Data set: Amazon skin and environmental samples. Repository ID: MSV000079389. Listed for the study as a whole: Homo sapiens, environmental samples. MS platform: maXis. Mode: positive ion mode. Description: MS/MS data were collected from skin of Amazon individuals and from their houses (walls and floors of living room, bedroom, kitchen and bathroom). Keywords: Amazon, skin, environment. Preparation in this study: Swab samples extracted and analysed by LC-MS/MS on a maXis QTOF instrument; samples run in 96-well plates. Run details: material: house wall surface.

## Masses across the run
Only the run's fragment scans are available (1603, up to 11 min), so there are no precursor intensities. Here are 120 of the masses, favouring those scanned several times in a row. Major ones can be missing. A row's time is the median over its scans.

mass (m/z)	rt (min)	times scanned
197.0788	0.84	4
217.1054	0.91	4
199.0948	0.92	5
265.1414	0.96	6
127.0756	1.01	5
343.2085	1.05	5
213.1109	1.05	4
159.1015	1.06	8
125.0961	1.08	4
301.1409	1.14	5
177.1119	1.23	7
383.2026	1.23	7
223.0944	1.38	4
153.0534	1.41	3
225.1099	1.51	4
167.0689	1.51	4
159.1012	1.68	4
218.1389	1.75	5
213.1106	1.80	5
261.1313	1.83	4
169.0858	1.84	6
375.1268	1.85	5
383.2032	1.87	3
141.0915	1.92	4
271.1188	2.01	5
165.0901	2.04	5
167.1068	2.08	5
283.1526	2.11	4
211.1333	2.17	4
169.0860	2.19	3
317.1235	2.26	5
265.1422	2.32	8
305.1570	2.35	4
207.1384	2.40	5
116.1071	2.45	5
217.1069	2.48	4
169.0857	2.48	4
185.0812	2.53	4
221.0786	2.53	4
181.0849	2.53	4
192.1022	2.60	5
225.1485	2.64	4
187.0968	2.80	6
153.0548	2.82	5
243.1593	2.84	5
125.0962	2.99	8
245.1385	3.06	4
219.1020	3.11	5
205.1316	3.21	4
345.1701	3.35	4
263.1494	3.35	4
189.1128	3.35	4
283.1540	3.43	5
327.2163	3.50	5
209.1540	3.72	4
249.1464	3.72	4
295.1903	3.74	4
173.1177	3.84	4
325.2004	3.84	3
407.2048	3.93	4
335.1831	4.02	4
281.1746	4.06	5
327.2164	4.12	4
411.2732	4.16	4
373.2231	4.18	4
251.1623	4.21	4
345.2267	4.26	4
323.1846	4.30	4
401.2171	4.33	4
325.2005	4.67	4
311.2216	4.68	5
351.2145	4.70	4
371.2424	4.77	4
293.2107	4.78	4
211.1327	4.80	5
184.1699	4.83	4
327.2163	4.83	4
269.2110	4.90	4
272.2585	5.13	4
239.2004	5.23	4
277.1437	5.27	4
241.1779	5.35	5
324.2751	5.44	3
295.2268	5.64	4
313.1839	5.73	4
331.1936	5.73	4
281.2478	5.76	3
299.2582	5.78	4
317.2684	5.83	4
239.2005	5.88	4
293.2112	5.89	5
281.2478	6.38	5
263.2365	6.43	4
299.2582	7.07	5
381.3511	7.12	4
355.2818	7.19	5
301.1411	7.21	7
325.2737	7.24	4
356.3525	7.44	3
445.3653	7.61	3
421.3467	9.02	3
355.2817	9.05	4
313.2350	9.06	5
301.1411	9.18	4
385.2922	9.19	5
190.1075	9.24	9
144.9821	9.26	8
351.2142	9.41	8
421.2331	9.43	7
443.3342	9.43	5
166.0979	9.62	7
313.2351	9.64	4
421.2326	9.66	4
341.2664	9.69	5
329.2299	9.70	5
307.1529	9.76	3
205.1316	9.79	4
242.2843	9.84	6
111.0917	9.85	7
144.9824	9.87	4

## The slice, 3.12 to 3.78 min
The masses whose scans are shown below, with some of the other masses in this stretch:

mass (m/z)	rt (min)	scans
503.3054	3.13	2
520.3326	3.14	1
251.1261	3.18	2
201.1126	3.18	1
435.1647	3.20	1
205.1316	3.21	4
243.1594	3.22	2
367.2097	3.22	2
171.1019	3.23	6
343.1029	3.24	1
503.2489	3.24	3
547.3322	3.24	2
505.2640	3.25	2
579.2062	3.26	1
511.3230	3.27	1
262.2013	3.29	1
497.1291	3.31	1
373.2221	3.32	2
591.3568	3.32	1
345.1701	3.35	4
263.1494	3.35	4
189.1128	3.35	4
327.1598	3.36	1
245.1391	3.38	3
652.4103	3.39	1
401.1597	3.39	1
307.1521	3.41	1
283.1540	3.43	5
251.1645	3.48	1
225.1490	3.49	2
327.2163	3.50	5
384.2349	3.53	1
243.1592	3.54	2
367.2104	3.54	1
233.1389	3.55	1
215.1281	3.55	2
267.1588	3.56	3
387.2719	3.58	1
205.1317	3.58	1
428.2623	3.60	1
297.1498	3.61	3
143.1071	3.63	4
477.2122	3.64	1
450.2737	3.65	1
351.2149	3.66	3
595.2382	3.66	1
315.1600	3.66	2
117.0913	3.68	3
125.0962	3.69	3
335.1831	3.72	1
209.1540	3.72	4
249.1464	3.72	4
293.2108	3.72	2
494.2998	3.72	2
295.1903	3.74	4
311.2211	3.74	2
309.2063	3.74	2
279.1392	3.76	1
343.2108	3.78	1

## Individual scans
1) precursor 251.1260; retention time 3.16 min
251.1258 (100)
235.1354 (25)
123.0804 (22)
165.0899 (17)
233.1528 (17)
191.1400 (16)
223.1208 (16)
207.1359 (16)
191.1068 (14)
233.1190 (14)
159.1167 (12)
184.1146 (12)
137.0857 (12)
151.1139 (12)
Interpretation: Ion formula probably C12H20NaO4+. A better scan would help confirm this.

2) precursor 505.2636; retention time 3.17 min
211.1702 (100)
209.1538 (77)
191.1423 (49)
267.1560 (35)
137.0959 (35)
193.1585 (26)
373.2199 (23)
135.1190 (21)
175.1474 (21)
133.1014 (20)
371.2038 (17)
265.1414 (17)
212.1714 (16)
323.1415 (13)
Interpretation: C24H41O11+; most likely C24H40O11 as [M+H]+. No structure assigned.
Peak assignments:
- 133.1014 = C10H13+
- 137.0959 = C9H13O+
- 175.1474 = C13H19+
- 191.1423 = C13H19O+
- 193.1585 = C13H21O+
- 209.1538 = C13H21O2+
- 211.1702 = C13H23O2+
- 373.2199 = C19H33O7+

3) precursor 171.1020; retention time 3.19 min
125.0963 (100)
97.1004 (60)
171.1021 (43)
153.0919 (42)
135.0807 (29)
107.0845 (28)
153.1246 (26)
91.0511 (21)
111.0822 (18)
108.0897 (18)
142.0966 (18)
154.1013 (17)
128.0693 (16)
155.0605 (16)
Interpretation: Ion formula C9H15O3+; adduct and structure open.

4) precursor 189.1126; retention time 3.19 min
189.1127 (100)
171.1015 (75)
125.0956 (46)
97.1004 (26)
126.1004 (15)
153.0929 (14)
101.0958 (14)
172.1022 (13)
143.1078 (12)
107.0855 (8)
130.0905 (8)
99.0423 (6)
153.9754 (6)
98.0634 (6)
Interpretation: C9H17O4+; most likely C9H16O4 as [M+H]+. No structure assigned.
Candidates for C9H16O4 [M+H]+, with the chance of each:
- Azelaic acid, O=C(O)CCCCCCCC(=O)O, p=32%
- not listed, p=68%
Peak assignments:
- 97.1004 = C7H13+ (C2H4O4 lost)
- 101.0958 = C6H13O+ (C3H4O3 lost)
- 107.0855 = C8H11+
- 125.0956 = C8H13O+ (CH2O2 + H2O lost)
- 171.1015 = C9H15O3+ (H2O lost)
- 189.1127 = C9H17O4+ precursor

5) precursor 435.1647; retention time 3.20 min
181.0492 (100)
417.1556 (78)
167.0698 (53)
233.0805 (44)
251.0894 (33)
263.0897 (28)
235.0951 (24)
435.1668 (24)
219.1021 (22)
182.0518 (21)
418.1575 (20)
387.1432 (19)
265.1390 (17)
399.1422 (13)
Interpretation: Tentatively Ciwujiatone, COc1cc(C(=O)C2COC(c3cc(OC)c(O)c(OC)c3)C2CO)cc(OC)c1O (C22H26O9, [M+H]+).
Candidates for C22H26O9 [M+H]+, with the chance of each:
- Ciwujiatone, COc1cc(C(=O)C2COC(c3cc(OC)c(O)c(OC)c3)C2CO)cc(OC)c1O, p=57%
- not listed, p=43%
Peak assignments:
- 167.0698 = C9H11O3+
- 181.0492 = C9H9O4+
- 219.1021 = C13H15O3+
- 233.0805 = C13H13O4+
- 235.0951 = C13H15O4+
- 263.0897 = C14H15O5+
- 387.1432 = C21H23O7+ (CH4O2 lost)
- 399.1422 = C22H23O7+ (2 H2O lost)
- 417.1556 = C22H25O8+ (H2O lost)
- 435.1668 = C22H27O9+ precursor

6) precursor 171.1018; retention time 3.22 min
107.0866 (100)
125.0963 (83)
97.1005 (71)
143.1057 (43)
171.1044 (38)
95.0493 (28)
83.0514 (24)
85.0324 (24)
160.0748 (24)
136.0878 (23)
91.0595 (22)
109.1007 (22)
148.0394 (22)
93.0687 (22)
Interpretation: Ion formula C9H15O3+; adduct and structure open.
Peak assignments:
- 95.0493 = C6H7O+ (C3H8O2 lost)
- 97.1005 = C7H13+ (C2H2O3 lost)
- 107.0866 = C8H11+ (CH2O2 + H2O lost)
- 109.1007 = C8H13+ (CH2O3 lost)
- 125.0963 = C8H13O+ (CH2O2 lost)
- 136.0878 = C9H12O+•
- 143.1057 = C8H15O2+ (CO lost)

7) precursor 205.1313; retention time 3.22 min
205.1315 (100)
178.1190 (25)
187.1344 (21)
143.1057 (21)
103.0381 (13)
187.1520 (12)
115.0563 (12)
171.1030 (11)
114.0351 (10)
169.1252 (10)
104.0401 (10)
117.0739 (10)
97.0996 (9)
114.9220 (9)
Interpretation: Ion formula probably C10H18N2NaO+. This ion alone may not settle the call.

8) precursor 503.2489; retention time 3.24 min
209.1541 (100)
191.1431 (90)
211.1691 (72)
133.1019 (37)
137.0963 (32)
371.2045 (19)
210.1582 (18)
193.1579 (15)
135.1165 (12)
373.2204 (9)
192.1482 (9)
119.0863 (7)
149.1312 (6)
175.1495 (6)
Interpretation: C24H39O11+; most likely C24H38O11 as [M+H]+. No structure assigned.
Peak assignments:
- 119.0863 = C9H11+
- 133.1019 = C10H13+
- 135.1165 = C10H15+
- 137.0963 = C9H13O+
- 191.1431 = C13H19O+
- 193.1579 = C13H21O+
- 209.1541 = C13H21O2+
- 211.1691 = C13H23O2+
- 371.2045 = C19H31O7+
- 373.2204 = C19H33O7+

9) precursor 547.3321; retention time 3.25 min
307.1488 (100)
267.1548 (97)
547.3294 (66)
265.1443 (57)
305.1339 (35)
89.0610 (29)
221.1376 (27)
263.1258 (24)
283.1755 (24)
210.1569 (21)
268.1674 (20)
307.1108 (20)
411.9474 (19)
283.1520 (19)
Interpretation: Ion formula probably C24H51O13+. A better scan would help confirm this. Much of the strong signal is not assigned to this ion.

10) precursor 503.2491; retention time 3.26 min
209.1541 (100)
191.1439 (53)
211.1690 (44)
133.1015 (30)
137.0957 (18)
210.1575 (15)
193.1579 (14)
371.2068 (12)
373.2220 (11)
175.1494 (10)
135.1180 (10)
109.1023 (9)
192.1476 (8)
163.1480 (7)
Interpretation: C24H39O11+; most likely C24H38O11 as [M+H]+. No structure assigned.
Candidates for C24H38O11 [M+H]+, with the chance of each:
- CC1=C(C=CC(C)OC2OC(COC3OCC(O)C(O)C3O)C(O)C(O)C2O)C(C)(C)CC(=O)C1, p=24%
- CC1=CC(=O)CC(C)(C)C1C=CC(C)OC1OC(COC2OC(CO)C(O)C2O)C(O)C(O)C1O, p=7%
- CC1=C(C=CC(C)OC2OC(CO)C(O)C(O)C2OC2OCC(O)(CO)C2O)C(C)(C)CC(=O)C1, p=5%
- 3-Oxo-alpha-ionol 9-[apiosyl-(1->6)-glucoside], CC1=CC(=O)CC(C)(C)C1C=CC(C)OC1OC(COC2OCC(O)(CO)C2O)C(O)C(O)C1O, p=3%
- not listed, p=61%
Peak assignments:
- 133.1015 = C10H13+
- 137.0957 = C9H13O+
- 163.1480 = C12H19+
- 191.1439 = C13H19O+
- 193.1579 = C13H21O+
- 209.1541 = C13H21O2+
- 211.1690 = C13H23O2+
- 371.2068 = C19H31O7+
- 373.2220 = C19H33O7+

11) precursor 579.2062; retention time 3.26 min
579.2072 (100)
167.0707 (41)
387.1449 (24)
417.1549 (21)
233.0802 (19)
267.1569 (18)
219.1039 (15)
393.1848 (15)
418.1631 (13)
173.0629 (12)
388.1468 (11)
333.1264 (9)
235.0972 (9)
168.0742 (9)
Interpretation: Ion formula probably C26H36NaO13+.
Peak assignments:
- 167.0707 = C9H11O3+
- 233.0802 = C13H13O4+
- 235.0972 = C13H15O4+
- 267.1569 = C13H24NaO4+
- 387.1449 = C21H23O7+
- 417.1549 = C22H25O8+
- 418.1631 = C22H26O8+•
- 579.2072 = C26H36NaO13+ precursor

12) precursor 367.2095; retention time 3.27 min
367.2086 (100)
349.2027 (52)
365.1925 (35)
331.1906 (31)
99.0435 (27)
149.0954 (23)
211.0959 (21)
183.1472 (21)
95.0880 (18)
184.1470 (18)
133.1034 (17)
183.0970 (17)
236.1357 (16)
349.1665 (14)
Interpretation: Ion formula probably C18H32NaO6+.

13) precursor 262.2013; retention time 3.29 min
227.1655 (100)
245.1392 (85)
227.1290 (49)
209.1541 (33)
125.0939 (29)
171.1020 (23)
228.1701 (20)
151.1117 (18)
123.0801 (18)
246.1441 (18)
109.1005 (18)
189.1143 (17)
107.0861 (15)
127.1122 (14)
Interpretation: Ion formula probably C13H28NO4+.

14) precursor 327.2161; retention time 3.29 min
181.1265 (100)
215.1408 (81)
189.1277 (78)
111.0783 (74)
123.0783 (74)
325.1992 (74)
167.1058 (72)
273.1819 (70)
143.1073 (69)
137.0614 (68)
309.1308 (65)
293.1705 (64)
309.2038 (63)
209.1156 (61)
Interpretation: Ion formula probably C18H31O5+. A better scan would help confirm this. Much of the strong signal is not assigned to this ion.

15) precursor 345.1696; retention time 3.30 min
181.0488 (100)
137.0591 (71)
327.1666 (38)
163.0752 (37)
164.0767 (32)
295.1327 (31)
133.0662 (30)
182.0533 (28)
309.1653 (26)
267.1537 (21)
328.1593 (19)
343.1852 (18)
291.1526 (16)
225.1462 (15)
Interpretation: C20H25O5+; most likely C20H24O5 as [M+H]+. No structure assigned. Much of the strong signal is not assigned to this ion.

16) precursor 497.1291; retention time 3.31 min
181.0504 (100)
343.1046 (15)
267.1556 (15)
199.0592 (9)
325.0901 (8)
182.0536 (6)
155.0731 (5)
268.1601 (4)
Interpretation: C22H25O13+; most likely C22H24O13 as [M+H]+. No structure assigned. Class: Tannins.
Candidates for C22H24O13 [M+H]+, with the chance of each:
- COc1cc(C(=O)OCC2OC(Oc3ccc(O)c(C(=O)O)c3)C(O)C(O)C2O)cc(OC)c1O, p=24%
- not listed, p=76%
Peak assignments:
- 181.0504 = C9H9O4+
- 199.0592 = C9H11O5+
- 325.0901 = C15H17O8+
- 343.1046 = C15H19O9+

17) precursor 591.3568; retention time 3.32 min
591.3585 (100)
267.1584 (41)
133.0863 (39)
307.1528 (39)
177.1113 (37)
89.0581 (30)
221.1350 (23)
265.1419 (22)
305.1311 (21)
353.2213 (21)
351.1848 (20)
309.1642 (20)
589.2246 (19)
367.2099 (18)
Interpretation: Ion formula C26H55O14+; adduct and structure open. A better scan would help confirm this.

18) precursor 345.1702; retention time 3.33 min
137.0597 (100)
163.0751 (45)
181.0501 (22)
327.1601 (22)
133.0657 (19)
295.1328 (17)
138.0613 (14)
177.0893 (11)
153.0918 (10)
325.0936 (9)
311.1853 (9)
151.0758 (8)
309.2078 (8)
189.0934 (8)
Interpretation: Ion formula C20H25O5+; adduct and structure open. Class: Dibenzylbutane lignans.
Peak assignments:
- 133.0657 = C9H9O+
- 137.0597 = C8H9O2+
- 151.0758 = C9H11O2+
- 153.0918 = C9H13O2+
- 163.0751 = C10H11O2+
- 181.0501 = C9H9O4+
- 295.1328 = C19H19O3+
- 327.1601 = C20H23O4+ (H2O lost)

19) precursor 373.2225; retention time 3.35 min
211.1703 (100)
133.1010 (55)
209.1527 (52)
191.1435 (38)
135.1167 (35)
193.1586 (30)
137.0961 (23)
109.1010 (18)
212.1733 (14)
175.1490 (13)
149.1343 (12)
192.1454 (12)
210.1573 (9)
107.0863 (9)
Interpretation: C19H33O7+; most likely C19H32O7 as [M+H]+. No structure assigned.
Peak assignments:
- 107.0863 = C8H11+
- 109.1010 = C8H13+
- 133.1010 = C10H13+
- 135.1167 = C10H15+
- 137.0961 = C9H13O+
- 175.1490 = C13H19+
- 191.1435 = C13H19O+
- 193.1586 = C13H21O+
- 209.1527 = C13H21O2+
- 211.1703 = C13H23O2+

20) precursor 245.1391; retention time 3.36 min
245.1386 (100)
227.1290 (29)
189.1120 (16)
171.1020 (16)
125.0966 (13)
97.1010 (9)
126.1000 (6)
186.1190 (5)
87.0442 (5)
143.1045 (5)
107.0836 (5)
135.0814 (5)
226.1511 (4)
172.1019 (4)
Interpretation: Ion formula C12H21O5+; adduct and structure open.
Peak assignments:
- 87.0442 = C4H7O2+
- 97.1010 = C7H13+
- 125.0966 = C8H13O+
- 135.0814 = C9H11O+
- 171.1020 = C9H15O3+ (C3H6O2 lost)
- 189.1120 = C9H17O4+ (C3H4O lost)
- 227.1290 = C12H19O4+ (H2O lost)
- 245.1386 = C12H21O5+ precursor

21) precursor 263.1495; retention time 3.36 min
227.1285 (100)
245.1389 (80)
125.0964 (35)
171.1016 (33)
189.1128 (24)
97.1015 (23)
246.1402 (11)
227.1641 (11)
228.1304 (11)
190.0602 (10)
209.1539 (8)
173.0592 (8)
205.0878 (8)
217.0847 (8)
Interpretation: C12H23O6+; most likely C12H22O6 as [M+H]+. No structure assigned. Class: Hydroxy acids and derivatives.
Peak assignments:
- 97.1015 = C7H13+
- 125.0964 = C8H13O+
- 171.1016 = C9H15O3+ (C3H8O3 lost)
- 189.1128 = C9H17O4+ (C3H6O2 lost)
- 227.1285 = C12H19O4+ (2 H2O lost)
- 245.1389 = C12H21O5+ (H2O lost)

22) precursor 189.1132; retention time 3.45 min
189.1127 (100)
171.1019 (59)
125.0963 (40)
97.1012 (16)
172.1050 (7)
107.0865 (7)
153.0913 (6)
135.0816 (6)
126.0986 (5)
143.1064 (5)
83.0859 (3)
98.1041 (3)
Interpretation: Azelaic acid, C9H16O4, [M+H]+, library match (level 2). SMILES O=C(O)CCCCCCCC(=O)O Shorthand FA 9:1;O2. (Lipids and lipid-like molecules > Fatty Acyls).
Peak assignments:
- 83.0859 = C6H11+
- 97.1012 = C7H13+ (C2H4O4 lost)
- 107.0865 = C8H11+
- 125.0963 = C8H13O+ (CH2O2 + H2O lost)
- 143.1064 = C8H15O2+ (CH2O2 lost)
- 153.0913 = C9H13O2+ (2 H2O lost)
- 171.1019 = C9H15O3+ (H2O lost)
- 189.1127 = C9H17O4+ precursor

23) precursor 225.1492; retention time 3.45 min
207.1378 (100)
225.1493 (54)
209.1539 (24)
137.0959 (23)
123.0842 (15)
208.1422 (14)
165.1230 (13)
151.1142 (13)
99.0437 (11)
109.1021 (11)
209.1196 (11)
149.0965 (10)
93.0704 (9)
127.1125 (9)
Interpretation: C13H21O3+; most likely C13H20O3 as [M+H]+. No structure assigned.
Peak assignments:
- 93.0704 = C7H9+
- 99.0437 = C5H7O2+
- 109.1021 = C8H13+
- 127.1125 = C8H15O+ (C5H6O2 lost)
- 137.0959 = C9H13O+ (C4H8O2 lost)
- 149.0965 = C10H13O+ (C3H8O2 lost)
- 207.1378 = C13H19O2+ (H2O lost)
- 225.1493 = C13H21O3+ precursor

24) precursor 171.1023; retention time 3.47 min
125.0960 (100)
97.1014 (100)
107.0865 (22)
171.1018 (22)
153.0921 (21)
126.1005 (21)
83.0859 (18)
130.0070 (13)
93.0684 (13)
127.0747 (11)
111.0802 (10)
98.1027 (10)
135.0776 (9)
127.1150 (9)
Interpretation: Ion formula C9H15O3+; adduct and structure open.
Peak assignments:
- 83.0859 = C6H11+ (C3H4O3 lost)
- 97.1014 = C7H13+ (C2H2O3 lost)
- 107.0865 = C8H11+ (CH2O2 + H2O lost)
- 111.0802 = C7H11O+ (C2H4O2 lost)
- 125.0960 = C8H13O+ (CH2O2 lost)
- 127.0747 = C7H11O2+ (C2H4O lost)
- 153.0921 = C9H13O2+ (H2O lost)
- 171.1018 = C9H15O3+ precursor

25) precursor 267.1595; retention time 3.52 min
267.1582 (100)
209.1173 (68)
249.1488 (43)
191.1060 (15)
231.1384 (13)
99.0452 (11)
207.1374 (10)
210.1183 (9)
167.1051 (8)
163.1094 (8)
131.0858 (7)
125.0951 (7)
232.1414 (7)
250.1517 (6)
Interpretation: Ion formula C15H23O4+; adduct and structure open.
Peak assignments:
- 125.0951 = C8H13O+
- 131.0858 = C10H11+
- 191.1060 = C12H15O2+ (C3H8O2 lost)
- 207.1374 = C13H19O2+ (C2H4O2 lost)
- 209.1173 = C12H17O3+ (C3H6O lost)
- 231.1384 = C15H19O2+ (2 H2O lost)
- 249.1488 = C15H21O3+ (H2O lost)
- 267.1582 = C15H23O4+ precursor

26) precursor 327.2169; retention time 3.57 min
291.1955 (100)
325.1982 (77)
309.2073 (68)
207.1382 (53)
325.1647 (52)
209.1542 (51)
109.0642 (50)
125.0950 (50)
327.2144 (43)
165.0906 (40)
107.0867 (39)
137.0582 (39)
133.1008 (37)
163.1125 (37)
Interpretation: C18H31O5+; most likely C18H30O5 as [M+H]+. No structure assigned.
Peak assignments:
- 109.0642 = C7H9O+
- 133.1008 = C10H13+
- 163.1125 = C11H15O+
- 165.0906 = C10H13O2+
- 207.1382 = C13H19O2+
- 209.1542 = C13H21O2+
- 291.1955 = C18H27O3+ (2 H2O lost)
- 309.2073 = C18H29O4+ (H2O lost)
- 327.2144 = C18H31O5+ precursor

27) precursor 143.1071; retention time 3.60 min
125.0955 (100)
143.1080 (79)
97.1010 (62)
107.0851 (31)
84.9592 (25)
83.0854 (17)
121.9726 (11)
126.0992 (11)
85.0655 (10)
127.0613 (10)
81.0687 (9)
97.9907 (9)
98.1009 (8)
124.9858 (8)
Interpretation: C8H15O2+; most likely C8H14O2 as [M+H]+. No structure assigned.
Candidates for C8H14O2 [M+H]+, with the chance of each:
- CCCC1CCCC(=O)O1, p=20%
- gamma-Octanolactone, CCCCC1CCC(=O)O1, p=12%
- not listed, p=68%
Peak assignments:
- 83.0854 = C6H11+ (C2H4O2 lost)
- 85.0655 = C5H9O+ (C3H6O lost)
- 97.1010 = C7H13+ (CH2O2 lost)
- 107.0851 = C8H11+ (2 H2O lost)
- 125.0955 = C8H13O+ (H2O lost)
- 143.1080 = C8H15O2+ precursor

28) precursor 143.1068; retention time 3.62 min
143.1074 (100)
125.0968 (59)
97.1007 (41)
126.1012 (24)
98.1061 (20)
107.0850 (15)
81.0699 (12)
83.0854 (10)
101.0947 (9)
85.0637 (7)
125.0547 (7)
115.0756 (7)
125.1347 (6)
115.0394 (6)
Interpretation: C8H15O2+; most likely C8H14O2 as [M+H]+. No structure assigned. Class: Lactones.
Candidates for C8H14O2 [M+H]+, with the chance of each:
- CCCC1CCCC(=O)O1, p=20%
- gamma-Octanolactone, CCCCC1CCC(=O)O1, p=12%
- not listed, p=68%
Peak assignments:
- 81.0699 = C6H9+ (C2H6O2 lost)
- 83.0854 = C6H11+ (C2H4O2 lost)
- 97.1007 = C7H13+ (CH2O2 lost)
- 107.0850 = C8H11+ (2 H2O lost)
- 115.0756 = C6H11O2+ (C2H4 lost)
- 125.0968 = C8H13O+ (H2O lost)
- 143.1074 = C8H15O2+ precursor

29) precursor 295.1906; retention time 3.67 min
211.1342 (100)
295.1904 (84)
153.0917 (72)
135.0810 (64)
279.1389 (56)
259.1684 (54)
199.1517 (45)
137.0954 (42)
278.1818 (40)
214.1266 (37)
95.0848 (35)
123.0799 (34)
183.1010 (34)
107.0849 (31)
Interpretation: Ion formula C17H27O4+; adduct and structure open.
Peak assignments:
- 95.0848 = C7H11+
- 107.0849 = C8H11+
- 123.0799 = C8H11O+
- 135.0810 = C9H11O+
- 137.0954 = C9H13O+
- 153.0917 = C9H13O2+
- 183.1010 = C10H15O3+
- 211.1342 = C12H19O3+ (C5H8O lost)
- 259.1684 = C17H23O2+ (2 H2O lost)
- 295.1904 = C17H27O4+ precursor

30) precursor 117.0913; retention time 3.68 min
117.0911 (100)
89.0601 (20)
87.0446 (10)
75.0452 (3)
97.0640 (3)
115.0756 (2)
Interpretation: C6H13O2+; most likely C6H12O2 as [M+H]+. No structure assigned.
Candidates for C6H12O2 [M+H]+, with the chance of each:
- hexanoate, CCCCCC(=O)O, p=18%
- 2-Methylvaleric Acid, CCCC(C)C(=O)O, p=12%
- Butyl acetate, CCCCOC(C)=O, p=8%
- Methyl (R)-2-methylbutanoate, CCC(C)C(=O)OC, p=7%
- 2-ethylbutyric acid, CCC(CC)C(=O)O, p=7%
- not listed, p=48%
Peak assignments:
- 87.0446 = C4H7O2+ (C2H6 lost)
- 89.0601 = C4H9O2+ (C2H4 lost)
- 117.0911 = C6H13O2+ precursor

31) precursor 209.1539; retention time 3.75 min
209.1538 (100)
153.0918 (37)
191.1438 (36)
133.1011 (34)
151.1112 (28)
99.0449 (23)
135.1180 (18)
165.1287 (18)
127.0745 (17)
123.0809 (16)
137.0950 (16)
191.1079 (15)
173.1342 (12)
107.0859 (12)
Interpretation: Ion formula C13H21O2+; adduct and structure open.
Peak assignments:
- 99.0449 = C5H7O2+
- 107.0859 = C8H11+
- 123.0809 = C8H11O+ (C5H10O lost)
- 127.0745 = C7H11O2+ (C6H10 lost)
- 133.1011 = C10H13+ (C3H8O2 lost)
- 151.1112 = C10H15O+ (C3H6O lost)
- 153.0918 = C9H13O2+ (C4H8 lost)
- 191.1438 = C13H19O+ (H2O lost)
- 209.1538 = C13H21O2+ precursor

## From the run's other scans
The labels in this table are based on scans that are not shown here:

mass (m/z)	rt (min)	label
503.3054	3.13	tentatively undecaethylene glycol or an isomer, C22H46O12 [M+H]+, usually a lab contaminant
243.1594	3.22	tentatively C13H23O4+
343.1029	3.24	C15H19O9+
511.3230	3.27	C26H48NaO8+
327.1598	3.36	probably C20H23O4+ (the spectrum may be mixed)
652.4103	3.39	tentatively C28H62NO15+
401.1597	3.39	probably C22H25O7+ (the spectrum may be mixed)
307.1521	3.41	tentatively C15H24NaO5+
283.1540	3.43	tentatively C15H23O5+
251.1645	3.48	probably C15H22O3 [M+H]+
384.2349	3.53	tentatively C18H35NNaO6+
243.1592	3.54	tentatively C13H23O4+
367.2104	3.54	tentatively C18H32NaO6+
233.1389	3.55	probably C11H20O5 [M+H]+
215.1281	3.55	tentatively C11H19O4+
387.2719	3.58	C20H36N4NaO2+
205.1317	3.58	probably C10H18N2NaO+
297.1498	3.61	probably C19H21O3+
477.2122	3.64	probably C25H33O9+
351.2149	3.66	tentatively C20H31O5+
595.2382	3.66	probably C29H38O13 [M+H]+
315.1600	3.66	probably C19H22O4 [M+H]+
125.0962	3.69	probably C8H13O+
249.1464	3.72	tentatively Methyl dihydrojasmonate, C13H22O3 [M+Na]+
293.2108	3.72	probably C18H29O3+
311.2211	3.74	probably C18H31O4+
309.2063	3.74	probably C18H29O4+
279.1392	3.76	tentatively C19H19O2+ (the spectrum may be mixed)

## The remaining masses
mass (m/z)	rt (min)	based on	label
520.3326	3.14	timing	probably [M+NH4]+ of the molecule that gives 503.3054 (tentatively undecaethylene glycol or an isomer), usually a lab contaminant
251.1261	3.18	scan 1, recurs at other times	tentatively C12H20NaO4+ (perhaps background, or a peak's tail)
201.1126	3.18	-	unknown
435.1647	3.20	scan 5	tentatively Ciwujiatone, C22H26O9 [M+H]+
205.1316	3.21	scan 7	tentatively C10H18N2NaO+
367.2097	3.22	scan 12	tentatively C18H32NaO6+
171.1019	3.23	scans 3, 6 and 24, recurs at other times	probably C9H15O3+ (perhaps background, or a peak's tail)
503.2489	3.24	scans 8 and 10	probably C24H38O11 [M+H]+
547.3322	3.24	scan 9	tentatively C24H51O13+ (the spectrum may be mixed), in a PEG-type series, so probably a contaminant
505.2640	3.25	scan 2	probably C24H40O11 [M+H]+
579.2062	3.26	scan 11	tentatively C26H36NaO13+
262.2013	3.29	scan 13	tentatively C13H28NO4+
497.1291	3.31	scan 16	probably C22H24O13 [M+H]+
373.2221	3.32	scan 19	probably C19H32O7 [M+H]+
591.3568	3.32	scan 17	probably C26H55O14+, in a PEG-type series, so probably a contaminant
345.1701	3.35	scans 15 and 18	probably C20H24O5 [M+H]+ (the spectrum may be mixed)
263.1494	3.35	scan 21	probably C12H22O6 [M+H]+
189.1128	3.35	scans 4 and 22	putatively Azelaic acid, C9H16O4 [M+H]+
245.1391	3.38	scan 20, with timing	probably [M+H-H2O]+ of the molecule that gives 263.1494 (C12H22O6)
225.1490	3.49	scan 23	probably C13H20O3 [M+H]+
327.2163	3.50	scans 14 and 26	probably C18H30O5 [M+H]+
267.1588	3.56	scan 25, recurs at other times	C15H23O4+ (perhaps background, or a peak's tail)
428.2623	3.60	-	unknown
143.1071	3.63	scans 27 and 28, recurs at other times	probably C8H14O2 [M+H]+ (perhaps background, or a peak's tail)
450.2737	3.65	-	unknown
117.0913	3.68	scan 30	probably C6H12O2 [M+H]+
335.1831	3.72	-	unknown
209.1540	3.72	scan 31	C13H21O2+
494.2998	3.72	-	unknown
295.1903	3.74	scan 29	C17H27O4+
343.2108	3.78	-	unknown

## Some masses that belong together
- At 3.13 min, 2 masses probably come from one molecule, tentatively undecaethylene glycol or an isomer (C22H46O12), usually a lab contaminant: 503.3054 [M+H]+ and 520.3326 [M+NH4]+.
- At 3.35 min, 2 masses probably come from one molecule, C12H22O6: 263.1494 [M+H]+ and 245.1391 [M+H-H2O]+.